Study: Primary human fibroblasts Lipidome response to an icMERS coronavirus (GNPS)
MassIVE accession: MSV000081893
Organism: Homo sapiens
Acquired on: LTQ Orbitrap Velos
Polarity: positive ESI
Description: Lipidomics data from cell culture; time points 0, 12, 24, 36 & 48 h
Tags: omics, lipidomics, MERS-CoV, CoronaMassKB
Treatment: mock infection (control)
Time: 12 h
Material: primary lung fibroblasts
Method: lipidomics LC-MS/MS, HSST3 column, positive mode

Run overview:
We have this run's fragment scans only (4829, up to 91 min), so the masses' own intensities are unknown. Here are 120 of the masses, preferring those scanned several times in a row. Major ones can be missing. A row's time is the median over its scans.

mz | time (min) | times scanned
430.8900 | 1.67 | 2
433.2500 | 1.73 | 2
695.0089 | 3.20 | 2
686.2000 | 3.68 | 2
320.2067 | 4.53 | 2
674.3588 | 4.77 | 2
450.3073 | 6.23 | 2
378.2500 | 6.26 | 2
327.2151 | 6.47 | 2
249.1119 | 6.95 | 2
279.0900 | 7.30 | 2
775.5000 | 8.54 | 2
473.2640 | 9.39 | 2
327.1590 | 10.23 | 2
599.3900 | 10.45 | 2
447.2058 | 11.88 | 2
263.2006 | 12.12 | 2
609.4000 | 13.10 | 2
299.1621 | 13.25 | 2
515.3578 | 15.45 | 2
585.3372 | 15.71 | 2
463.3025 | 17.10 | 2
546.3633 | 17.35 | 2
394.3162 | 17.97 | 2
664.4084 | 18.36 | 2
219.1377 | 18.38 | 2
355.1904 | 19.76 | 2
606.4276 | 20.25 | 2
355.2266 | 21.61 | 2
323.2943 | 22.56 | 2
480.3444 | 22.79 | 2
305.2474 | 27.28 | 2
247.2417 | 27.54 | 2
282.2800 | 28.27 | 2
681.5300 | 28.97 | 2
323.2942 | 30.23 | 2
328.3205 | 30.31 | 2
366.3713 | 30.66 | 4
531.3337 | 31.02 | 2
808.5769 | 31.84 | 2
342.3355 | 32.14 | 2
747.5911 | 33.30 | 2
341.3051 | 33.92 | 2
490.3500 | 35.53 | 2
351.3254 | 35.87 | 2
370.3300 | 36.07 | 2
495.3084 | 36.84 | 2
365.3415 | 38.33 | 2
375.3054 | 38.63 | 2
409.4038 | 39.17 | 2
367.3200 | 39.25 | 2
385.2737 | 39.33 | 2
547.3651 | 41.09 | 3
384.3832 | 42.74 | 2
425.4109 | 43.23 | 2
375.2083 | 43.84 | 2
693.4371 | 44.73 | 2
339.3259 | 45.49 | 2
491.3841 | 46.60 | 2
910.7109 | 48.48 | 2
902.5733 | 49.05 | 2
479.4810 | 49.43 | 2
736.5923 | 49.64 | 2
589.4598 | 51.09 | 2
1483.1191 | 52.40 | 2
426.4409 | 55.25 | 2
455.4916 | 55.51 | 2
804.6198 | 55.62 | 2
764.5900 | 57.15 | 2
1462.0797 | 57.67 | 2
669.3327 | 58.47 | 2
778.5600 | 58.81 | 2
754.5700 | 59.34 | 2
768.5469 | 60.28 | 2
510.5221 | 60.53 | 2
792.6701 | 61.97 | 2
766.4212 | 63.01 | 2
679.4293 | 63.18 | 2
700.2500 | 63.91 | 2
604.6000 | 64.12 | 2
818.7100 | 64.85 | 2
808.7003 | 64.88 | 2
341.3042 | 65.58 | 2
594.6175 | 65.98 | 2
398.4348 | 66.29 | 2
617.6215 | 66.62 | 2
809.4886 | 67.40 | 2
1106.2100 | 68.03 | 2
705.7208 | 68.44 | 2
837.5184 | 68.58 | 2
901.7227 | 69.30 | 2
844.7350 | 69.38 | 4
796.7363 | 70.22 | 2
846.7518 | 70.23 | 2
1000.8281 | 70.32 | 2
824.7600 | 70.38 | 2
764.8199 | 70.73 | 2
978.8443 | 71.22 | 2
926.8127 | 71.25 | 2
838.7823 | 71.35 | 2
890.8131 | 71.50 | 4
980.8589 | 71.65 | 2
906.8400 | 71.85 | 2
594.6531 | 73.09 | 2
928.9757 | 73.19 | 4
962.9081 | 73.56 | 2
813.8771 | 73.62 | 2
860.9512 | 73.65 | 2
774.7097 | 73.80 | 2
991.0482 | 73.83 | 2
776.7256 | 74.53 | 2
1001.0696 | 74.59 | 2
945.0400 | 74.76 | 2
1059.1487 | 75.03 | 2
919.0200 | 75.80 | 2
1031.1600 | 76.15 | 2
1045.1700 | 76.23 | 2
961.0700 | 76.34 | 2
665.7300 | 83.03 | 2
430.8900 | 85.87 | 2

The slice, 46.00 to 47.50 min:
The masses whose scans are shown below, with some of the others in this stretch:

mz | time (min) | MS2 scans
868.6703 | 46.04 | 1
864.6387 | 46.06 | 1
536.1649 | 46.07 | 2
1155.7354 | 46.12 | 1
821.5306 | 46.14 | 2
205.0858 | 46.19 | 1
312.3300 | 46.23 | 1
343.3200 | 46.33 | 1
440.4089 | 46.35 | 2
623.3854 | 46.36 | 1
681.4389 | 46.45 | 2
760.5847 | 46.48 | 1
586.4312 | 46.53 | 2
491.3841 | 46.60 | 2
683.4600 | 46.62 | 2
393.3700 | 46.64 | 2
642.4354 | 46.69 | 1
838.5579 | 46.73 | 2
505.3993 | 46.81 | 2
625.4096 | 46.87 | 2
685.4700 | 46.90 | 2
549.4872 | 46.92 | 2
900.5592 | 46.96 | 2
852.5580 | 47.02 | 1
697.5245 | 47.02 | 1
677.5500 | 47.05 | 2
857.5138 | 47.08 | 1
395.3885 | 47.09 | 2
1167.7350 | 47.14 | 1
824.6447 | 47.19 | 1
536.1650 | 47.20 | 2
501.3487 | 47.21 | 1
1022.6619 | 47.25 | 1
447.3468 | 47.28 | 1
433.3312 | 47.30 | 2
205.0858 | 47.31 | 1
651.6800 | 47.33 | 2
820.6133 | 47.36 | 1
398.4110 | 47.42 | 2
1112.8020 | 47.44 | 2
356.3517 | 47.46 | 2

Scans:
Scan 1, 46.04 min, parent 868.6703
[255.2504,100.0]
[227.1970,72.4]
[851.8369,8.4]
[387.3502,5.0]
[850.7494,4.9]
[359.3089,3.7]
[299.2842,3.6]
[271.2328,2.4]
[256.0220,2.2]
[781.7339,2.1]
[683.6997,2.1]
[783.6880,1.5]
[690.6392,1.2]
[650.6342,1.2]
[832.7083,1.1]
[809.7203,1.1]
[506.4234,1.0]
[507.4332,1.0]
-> The ion is C46H94NO13+. This scan alone may not settle the call. Much of the strong signal is not assigned to this ion.

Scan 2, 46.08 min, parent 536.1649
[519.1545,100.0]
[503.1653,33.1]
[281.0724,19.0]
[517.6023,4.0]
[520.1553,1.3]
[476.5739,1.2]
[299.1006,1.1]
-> Likely siloxane background ion. This scan alone may not settle the call.

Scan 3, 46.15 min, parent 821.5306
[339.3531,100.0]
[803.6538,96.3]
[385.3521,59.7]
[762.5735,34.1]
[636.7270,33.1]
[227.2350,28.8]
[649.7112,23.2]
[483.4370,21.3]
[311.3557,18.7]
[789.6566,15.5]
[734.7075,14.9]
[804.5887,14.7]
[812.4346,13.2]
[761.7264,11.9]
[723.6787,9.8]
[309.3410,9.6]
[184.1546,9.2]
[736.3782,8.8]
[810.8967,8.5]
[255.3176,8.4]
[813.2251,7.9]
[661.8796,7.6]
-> The ion is C46H78O10P+. This scan alone may not settle the call. Much of the strong signal is not assigned to this ion.

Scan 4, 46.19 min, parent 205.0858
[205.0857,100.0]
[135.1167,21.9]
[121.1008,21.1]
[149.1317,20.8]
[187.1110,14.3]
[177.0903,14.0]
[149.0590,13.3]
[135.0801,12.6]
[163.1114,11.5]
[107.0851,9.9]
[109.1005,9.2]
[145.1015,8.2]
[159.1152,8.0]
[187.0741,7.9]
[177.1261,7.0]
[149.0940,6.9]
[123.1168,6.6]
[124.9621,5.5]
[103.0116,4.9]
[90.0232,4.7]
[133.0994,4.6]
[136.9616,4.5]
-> The ion is C12H13O3+.

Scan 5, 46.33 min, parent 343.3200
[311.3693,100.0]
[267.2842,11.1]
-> Tentative composition C21H43O3+. Much of the strong signal is not assigned to this ion.

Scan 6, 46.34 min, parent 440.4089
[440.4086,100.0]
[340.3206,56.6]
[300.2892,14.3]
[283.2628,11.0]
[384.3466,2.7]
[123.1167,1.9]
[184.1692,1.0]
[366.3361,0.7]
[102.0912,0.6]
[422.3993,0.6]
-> Likely formula C27H53NO3 ([M+H]+, ion C27H54NO3+).
Chance of each structure for C27H53NO3 [M+H]+:
- CCCCCCCCCCCCCCCC(=O)OCCN1C(C)(C)CC(O)CC1(C)C (in silico), p=20%
- something else, p=80%
Assigned peaks:
- m/z 440.4086 C27H54NO3+ precursor
- m/z 384.3466 C23H46NO3+ (C4H8 lost)
- m/z 340.3206 C21H42NO2+ (C6H12O lost)
- m/z 300.2892 C18H38NO2+ (C9H16O lost)
- m/z 283.2628 C18H35O2+ (C9H19NO lost)

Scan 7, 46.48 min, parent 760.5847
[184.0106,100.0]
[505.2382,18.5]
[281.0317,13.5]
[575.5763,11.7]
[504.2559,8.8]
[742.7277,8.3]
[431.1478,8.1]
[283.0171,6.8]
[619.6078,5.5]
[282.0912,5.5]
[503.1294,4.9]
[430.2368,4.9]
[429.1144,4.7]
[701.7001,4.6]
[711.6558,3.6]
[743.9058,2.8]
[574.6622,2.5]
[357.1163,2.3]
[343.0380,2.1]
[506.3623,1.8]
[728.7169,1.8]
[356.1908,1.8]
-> Tentative composition C42H83NO8P+. This scan alone may not settle the call.

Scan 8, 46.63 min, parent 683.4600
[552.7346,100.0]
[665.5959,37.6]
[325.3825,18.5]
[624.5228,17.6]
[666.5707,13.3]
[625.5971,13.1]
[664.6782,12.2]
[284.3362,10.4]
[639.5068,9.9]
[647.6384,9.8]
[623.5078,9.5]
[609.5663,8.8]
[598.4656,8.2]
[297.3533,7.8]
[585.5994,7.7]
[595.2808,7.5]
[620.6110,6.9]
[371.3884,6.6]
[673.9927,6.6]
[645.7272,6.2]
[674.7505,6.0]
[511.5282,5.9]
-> The ion is C40H63N2O7+. This ion alone may not settle the call. Much of the strong signal is not assigned to this ion.

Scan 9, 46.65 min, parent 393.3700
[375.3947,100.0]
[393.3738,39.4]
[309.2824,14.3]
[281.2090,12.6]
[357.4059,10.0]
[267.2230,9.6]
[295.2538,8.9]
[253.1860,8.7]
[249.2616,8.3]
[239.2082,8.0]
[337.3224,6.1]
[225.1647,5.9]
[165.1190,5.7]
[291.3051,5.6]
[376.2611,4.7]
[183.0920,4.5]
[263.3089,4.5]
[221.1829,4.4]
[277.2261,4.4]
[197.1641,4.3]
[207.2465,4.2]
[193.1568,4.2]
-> Tentative composition C26H49O2+. This scan alone may not settle the call. Much of the strong signal is not assigned to this ion.

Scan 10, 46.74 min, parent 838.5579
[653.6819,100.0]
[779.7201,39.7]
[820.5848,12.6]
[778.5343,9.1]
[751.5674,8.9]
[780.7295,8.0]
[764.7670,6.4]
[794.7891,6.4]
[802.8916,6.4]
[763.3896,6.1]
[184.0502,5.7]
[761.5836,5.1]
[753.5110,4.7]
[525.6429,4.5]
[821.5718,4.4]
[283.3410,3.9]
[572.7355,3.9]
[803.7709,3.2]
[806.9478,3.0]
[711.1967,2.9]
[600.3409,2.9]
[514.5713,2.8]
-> The ion is C46H81NO10P+. This scan alone may not settle the call. Much of the strong signal is not assigned to this ion.

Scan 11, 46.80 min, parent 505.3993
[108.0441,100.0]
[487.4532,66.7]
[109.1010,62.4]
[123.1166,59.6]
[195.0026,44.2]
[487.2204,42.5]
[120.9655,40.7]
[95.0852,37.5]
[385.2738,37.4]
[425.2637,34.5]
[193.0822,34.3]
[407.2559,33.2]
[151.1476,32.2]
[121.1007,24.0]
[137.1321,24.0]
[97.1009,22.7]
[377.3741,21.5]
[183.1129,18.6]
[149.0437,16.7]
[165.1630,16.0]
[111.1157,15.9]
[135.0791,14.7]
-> Low-mass fragments fit 151.1476 C11H19+, 137.1321 C10H17+, 123.1166 C9H15+, 121.1007 C9H13+, 111.1157 C8H15+, 109.1010 C8H13+, 97.1009 C7H13+, 95.0852 C7H11+.

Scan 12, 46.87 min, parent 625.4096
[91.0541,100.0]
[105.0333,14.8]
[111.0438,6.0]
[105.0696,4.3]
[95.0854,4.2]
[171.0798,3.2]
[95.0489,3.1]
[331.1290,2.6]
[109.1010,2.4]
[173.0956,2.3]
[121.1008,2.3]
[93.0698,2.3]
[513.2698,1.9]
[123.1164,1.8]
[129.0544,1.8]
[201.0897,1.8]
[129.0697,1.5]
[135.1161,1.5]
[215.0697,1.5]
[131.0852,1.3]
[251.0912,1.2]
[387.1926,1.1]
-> Tentative formulas, best first: C38H57O7+ 0.14. Low-mass fragments fit 91.0541 C7H7+.

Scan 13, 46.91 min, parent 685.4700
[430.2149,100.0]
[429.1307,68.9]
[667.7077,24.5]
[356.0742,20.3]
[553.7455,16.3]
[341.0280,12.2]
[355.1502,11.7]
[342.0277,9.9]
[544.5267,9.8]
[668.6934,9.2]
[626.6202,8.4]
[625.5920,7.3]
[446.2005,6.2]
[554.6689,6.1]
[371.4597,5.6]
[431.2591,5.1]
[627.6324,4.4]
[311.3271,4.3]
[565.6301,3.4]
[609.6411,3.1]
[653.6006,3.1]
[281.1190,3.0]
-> Likely siloxane background ion. This scan alone may not settle the call.

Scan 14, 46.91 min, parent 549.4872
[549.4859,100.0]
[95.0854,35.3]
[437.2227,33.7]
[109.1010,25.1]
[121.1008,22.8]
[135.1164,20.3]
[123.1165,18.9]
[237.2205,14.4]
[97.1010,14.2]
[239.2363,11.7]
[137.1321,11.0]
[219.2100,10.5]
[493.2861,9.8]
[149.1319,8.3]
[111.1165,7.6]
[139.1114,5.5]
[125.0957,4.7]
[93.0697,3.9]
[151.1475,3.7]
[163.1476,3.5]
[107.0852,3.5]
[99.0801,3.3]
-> Likely formula C35H66O5 ([M+H-H2O]+, ion C35H65O4+). This scan alone may not settle the call.
Assigned peaks:
- m/z 549.4859 C35H65O4+ precursor
- m/z 239.2363 C16H31O+
- m/z 237.2205 C16H29O+
- m/z 219.2100 C16H27+
- m/z 163.1476 C12H19+
- m/z 151.1475 C11H19+
- m/z 149.1319 C11H17+
- m/z 139.1114 C9H15O+
- m/z 137.1321 C10H17+
- m/z 135.1164 C10H15+
- m/z 125.0957 C8H13O+
- m/z 123.1165 C9H15+
- m/z 121.1008 C9H13+
- m/z 111.1165 C8H15+
- m/z 109.1010 C8H13+
- m/z 107.0852 C8H11+
- m/z 99.0801 C6H11O+
- m/z 97.1010 C7H13+
- m/z 95.0854 C7H11+
- m/z 93.0697 C7H9+

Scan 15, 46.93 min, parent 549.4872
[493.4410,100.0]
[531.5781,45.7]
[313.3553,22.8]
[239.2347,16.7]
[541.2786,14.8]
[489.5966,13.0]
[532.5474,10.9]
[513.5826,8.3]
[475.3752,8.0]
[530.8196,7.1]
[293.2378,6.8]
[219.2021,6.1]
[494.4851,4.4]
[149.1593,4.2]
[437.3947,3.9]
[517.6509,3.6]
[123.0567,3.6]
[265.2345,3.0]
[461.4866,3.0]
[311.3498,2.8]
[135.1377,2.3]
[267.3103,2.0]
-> The ion is C35H65O4+. This scan alone may not settle the call.

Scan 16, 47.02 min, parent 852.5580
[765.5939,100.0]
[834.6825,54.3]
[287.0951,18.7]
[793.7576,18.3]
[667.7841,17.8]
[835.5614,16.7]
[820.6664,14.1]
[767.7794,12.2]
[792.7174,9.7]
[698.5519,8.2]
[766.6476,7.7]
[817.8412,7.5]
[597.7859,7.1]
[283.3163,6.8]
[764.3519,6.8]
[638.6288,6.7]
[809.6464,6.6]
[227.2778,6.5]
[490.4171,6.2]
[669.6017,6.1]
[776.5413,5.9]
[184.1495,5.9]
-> Tentative composition C43H83NO13P+. This ion alone may not settle the call.

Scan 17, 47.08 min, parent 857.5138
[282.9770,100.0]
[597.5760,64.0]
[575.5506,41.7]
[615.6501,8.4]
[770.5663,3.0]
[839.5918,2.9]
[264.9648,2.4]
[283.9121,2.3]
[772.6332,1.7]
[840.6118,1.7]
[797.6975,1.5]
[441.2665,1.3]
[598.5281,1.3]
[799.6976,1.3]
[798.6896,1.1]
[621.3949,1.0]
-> Probably PI 34:2, C43H79O13P, as [M+Na]+. This scan alone may not settle the call.

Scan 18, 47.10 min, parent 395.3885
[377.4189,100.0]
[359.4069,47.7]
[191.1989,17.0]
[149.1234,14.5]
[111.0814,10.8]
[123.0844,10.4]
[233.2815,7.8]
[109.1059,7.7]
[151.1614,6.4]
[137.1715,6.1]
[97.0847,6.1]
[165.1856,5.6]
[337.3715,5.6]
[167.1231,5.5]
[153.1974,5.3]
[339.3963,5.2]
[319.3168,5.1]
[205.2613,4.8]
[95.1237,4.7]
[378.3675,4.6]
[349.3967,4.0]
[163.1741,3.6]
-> The ion is C26H51O2+. This scan alone may not settle the call. Much of the strong signal is not assigned to this ion.

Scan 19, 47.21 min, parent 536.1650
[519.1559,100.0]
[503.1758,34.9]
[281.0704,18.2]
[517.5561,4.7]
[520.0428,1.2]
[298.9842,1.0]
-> Likely siloxane background ion. This scan alone may not settle the call.

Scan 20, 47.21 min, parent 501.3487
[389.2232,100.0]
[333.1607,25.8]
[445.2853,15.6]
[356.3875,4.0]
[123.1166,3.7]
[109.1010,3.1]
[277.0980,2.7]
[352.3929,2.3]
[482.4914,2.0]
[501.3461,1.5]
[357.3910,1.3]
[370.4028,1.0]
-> Likely formula C31H49O3P ([M+H]+, ion C31H50O3P+). Class: Benzene and substituted derivatives.
Assigned peaks:
- m/z 501.3461 C31H50O3P+ precursor
- m/z 445.2853 C27H42O3P+ (C4H8 lost)
- m/z 389.2232 C23H34O3P+ (C8H16 lost)
- m/z 333.1607 C19H26O3P+ (C12H24 lost)

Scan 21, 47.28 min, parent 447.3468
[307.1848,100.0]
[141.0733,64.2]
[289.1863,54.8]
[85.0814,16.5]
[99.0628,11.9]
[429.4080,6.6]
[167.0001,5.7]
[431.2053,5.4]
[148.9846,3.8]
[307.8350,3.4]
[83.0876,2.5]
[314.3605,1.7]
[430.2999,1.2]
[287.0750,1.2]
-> Tentative composition C28H47O4+. This scan alone may not settle the call. Much of the strong signal is not assigned to this ion.

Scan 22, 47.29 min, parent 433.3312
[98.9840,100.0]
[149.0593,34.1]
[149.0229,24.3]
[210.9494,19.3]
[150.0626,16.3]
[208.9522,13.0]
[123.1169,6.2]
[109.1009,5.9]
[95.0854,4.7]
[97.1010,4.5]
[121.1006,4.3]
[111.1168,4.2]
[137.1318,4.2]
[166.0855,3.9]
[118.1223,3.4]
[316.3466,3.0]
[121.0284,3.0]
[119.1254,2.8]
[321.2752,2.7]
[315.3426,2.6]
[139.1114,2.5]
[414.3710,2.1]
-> Low-mass fragments fit 123.1169 C9H15+, 109.1009 C8H13+.

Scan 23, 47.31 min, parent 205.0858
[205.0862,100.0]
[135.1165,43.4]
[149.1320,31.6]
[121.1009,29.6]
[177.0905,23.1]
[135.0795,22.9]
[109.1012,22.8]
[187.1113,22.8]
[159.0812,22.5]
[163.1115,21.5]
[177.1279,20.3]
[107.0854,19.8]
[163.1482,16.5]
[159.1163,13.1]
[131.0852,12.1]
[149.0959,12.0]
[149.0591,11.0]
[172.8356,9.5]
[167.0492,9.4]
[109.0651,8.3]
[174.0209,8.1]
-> The ion is C12H13O3+.

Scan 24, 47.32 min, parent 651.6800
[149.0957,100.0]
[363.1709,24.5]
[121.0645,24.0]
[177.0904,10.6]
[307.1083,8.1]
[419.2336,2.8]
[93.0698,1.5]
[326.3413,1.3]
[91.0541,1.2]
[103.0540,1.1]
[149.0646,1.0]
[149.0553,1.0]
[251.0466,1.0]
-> Tentative composition C42H87N2O2+.
Assigned peaks:
- m/z 149.0957 C10H13O+
- m/z 121.0645 C8H9O+

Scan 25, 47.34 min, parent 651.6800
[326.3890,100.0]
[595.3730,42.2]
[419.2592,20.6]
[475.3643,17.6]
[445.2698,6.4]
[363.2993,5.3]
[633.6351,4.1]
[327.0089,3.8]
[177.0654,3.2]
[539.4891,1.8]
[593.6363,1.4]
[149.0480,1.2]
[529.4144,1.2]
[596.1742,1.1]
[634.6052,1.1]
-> Tentative composition C42H87N2O2+. This scan alone may not settle the call. Much of the strong signal is not assigned to this ion.

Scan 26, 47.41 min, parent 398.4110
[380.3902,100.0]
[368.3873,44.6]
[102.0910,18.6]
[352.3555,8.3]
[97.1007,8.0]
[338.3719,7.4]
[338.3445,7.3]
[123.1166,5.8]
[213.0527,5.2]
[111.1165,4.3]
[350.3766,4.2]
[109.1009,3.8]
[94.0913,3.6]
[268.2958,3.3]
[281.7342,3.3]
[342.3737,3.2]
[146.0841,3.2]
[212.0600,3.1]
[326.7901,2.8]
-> Low-mass fragments fit 123.1166 C9H15+, 97.1007 C7H13+.

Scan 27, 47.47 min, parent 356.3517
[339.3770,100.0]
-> Tentative composition C22H46NO2+. This scan alone may not settle the call. Much of the strong signal is not assigned to this ion.

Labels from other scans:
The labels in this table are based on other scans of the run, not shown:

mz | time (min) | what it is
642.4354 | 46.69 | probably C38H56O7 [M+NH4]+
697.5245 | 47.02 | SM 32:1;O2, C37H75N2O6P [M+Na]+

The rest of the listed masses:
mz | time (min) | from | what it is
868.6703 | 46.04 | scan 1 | probably C46H94NO13+ (the spectrum may be mixed)
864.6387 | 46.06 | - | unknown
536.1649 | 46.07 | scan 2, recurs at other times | probably a siloxane background ion (perhaps background, or a peak's tail)
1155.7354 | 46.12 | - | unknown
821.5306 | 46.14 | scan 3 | probably C46H78O10P+ (the spectrum may be mixed)
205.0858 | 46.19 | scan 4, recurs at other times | probably C12H13O3+ (perhaps background, or a peak's tail)
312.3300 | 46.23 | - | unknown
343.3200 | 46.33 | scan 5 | tentatively C21H43O3+ (the spectrum may be mixed)
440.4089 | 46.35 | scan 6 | probably C27H53NO3 [M+H]+
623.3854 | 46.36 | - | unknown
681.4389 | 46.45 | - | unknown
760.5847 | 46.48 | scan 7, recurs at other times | tentatively C42H83NO8P+ (perhaps background, or a peak's tail)
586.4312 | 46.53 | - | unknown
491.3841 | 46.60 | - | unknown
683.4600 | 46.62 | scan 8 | probably C40H63N2O7+ (the spectrum may be mixed)
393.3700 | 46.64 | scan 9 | tentatively C26H49O2+ (the spectrum may be mixed)
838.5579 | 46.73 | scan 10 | probably C46H81NO10P+ (the spectrum may be mixed)
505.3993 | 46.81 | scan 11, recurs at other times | unknown (perhaps background, or a peak's tail)
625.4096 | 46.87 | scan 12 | unknown
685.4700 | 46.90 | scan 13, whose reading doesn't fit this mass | unknown
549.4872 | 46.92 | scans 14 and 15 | probably C35H66O5 [M+H-H2O]+
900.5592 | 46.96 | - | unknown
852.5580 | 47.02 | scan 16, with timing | probably [M+NH4]+ of the molecule that gives 857.5138 (likely PI 34:2)
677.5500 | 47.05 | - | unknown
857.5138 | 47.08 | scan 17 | likely PI 34:2, C43H79O13P [M+Na]+
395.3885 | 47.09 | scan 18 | probably C26H51O2+ (the spectrum may be mixed)
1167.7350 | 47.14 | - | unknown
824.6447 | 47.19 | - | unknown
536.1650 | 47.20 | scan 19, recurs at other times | probably a siloxane background ion (perhaps background, or a peak's tail)
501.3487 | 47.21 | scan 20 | probably C31H49O3P [M+H]+
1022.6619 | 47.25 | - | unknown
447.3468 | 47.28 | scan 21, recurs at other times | tentatively C28H47O4+ (the spectrum may be mixed) (perhaps background, or a peak's tail)
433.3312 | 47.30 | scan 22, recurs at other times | unknown (perhaps background, or a peak's tail)
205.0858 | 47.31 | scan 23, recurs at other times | probably C12H13O3+ (perhaps background, or a peak's tail)
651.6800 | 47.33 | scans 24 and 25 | tentatively C42H87N2O2+
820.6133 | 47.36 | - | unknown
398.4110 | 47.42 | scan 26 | unknown
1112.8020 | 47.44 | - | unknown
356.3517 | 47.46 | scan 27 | tentatively C22H46NO2+ (the spectrum may be mixed)

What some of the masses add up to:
- At 47.08 min, 2 masses probably come from one molecule, likely PI 34:2 (C43H79O13P): 857.5138 [M+Na]+ and 852.5580 [M+NH4]+.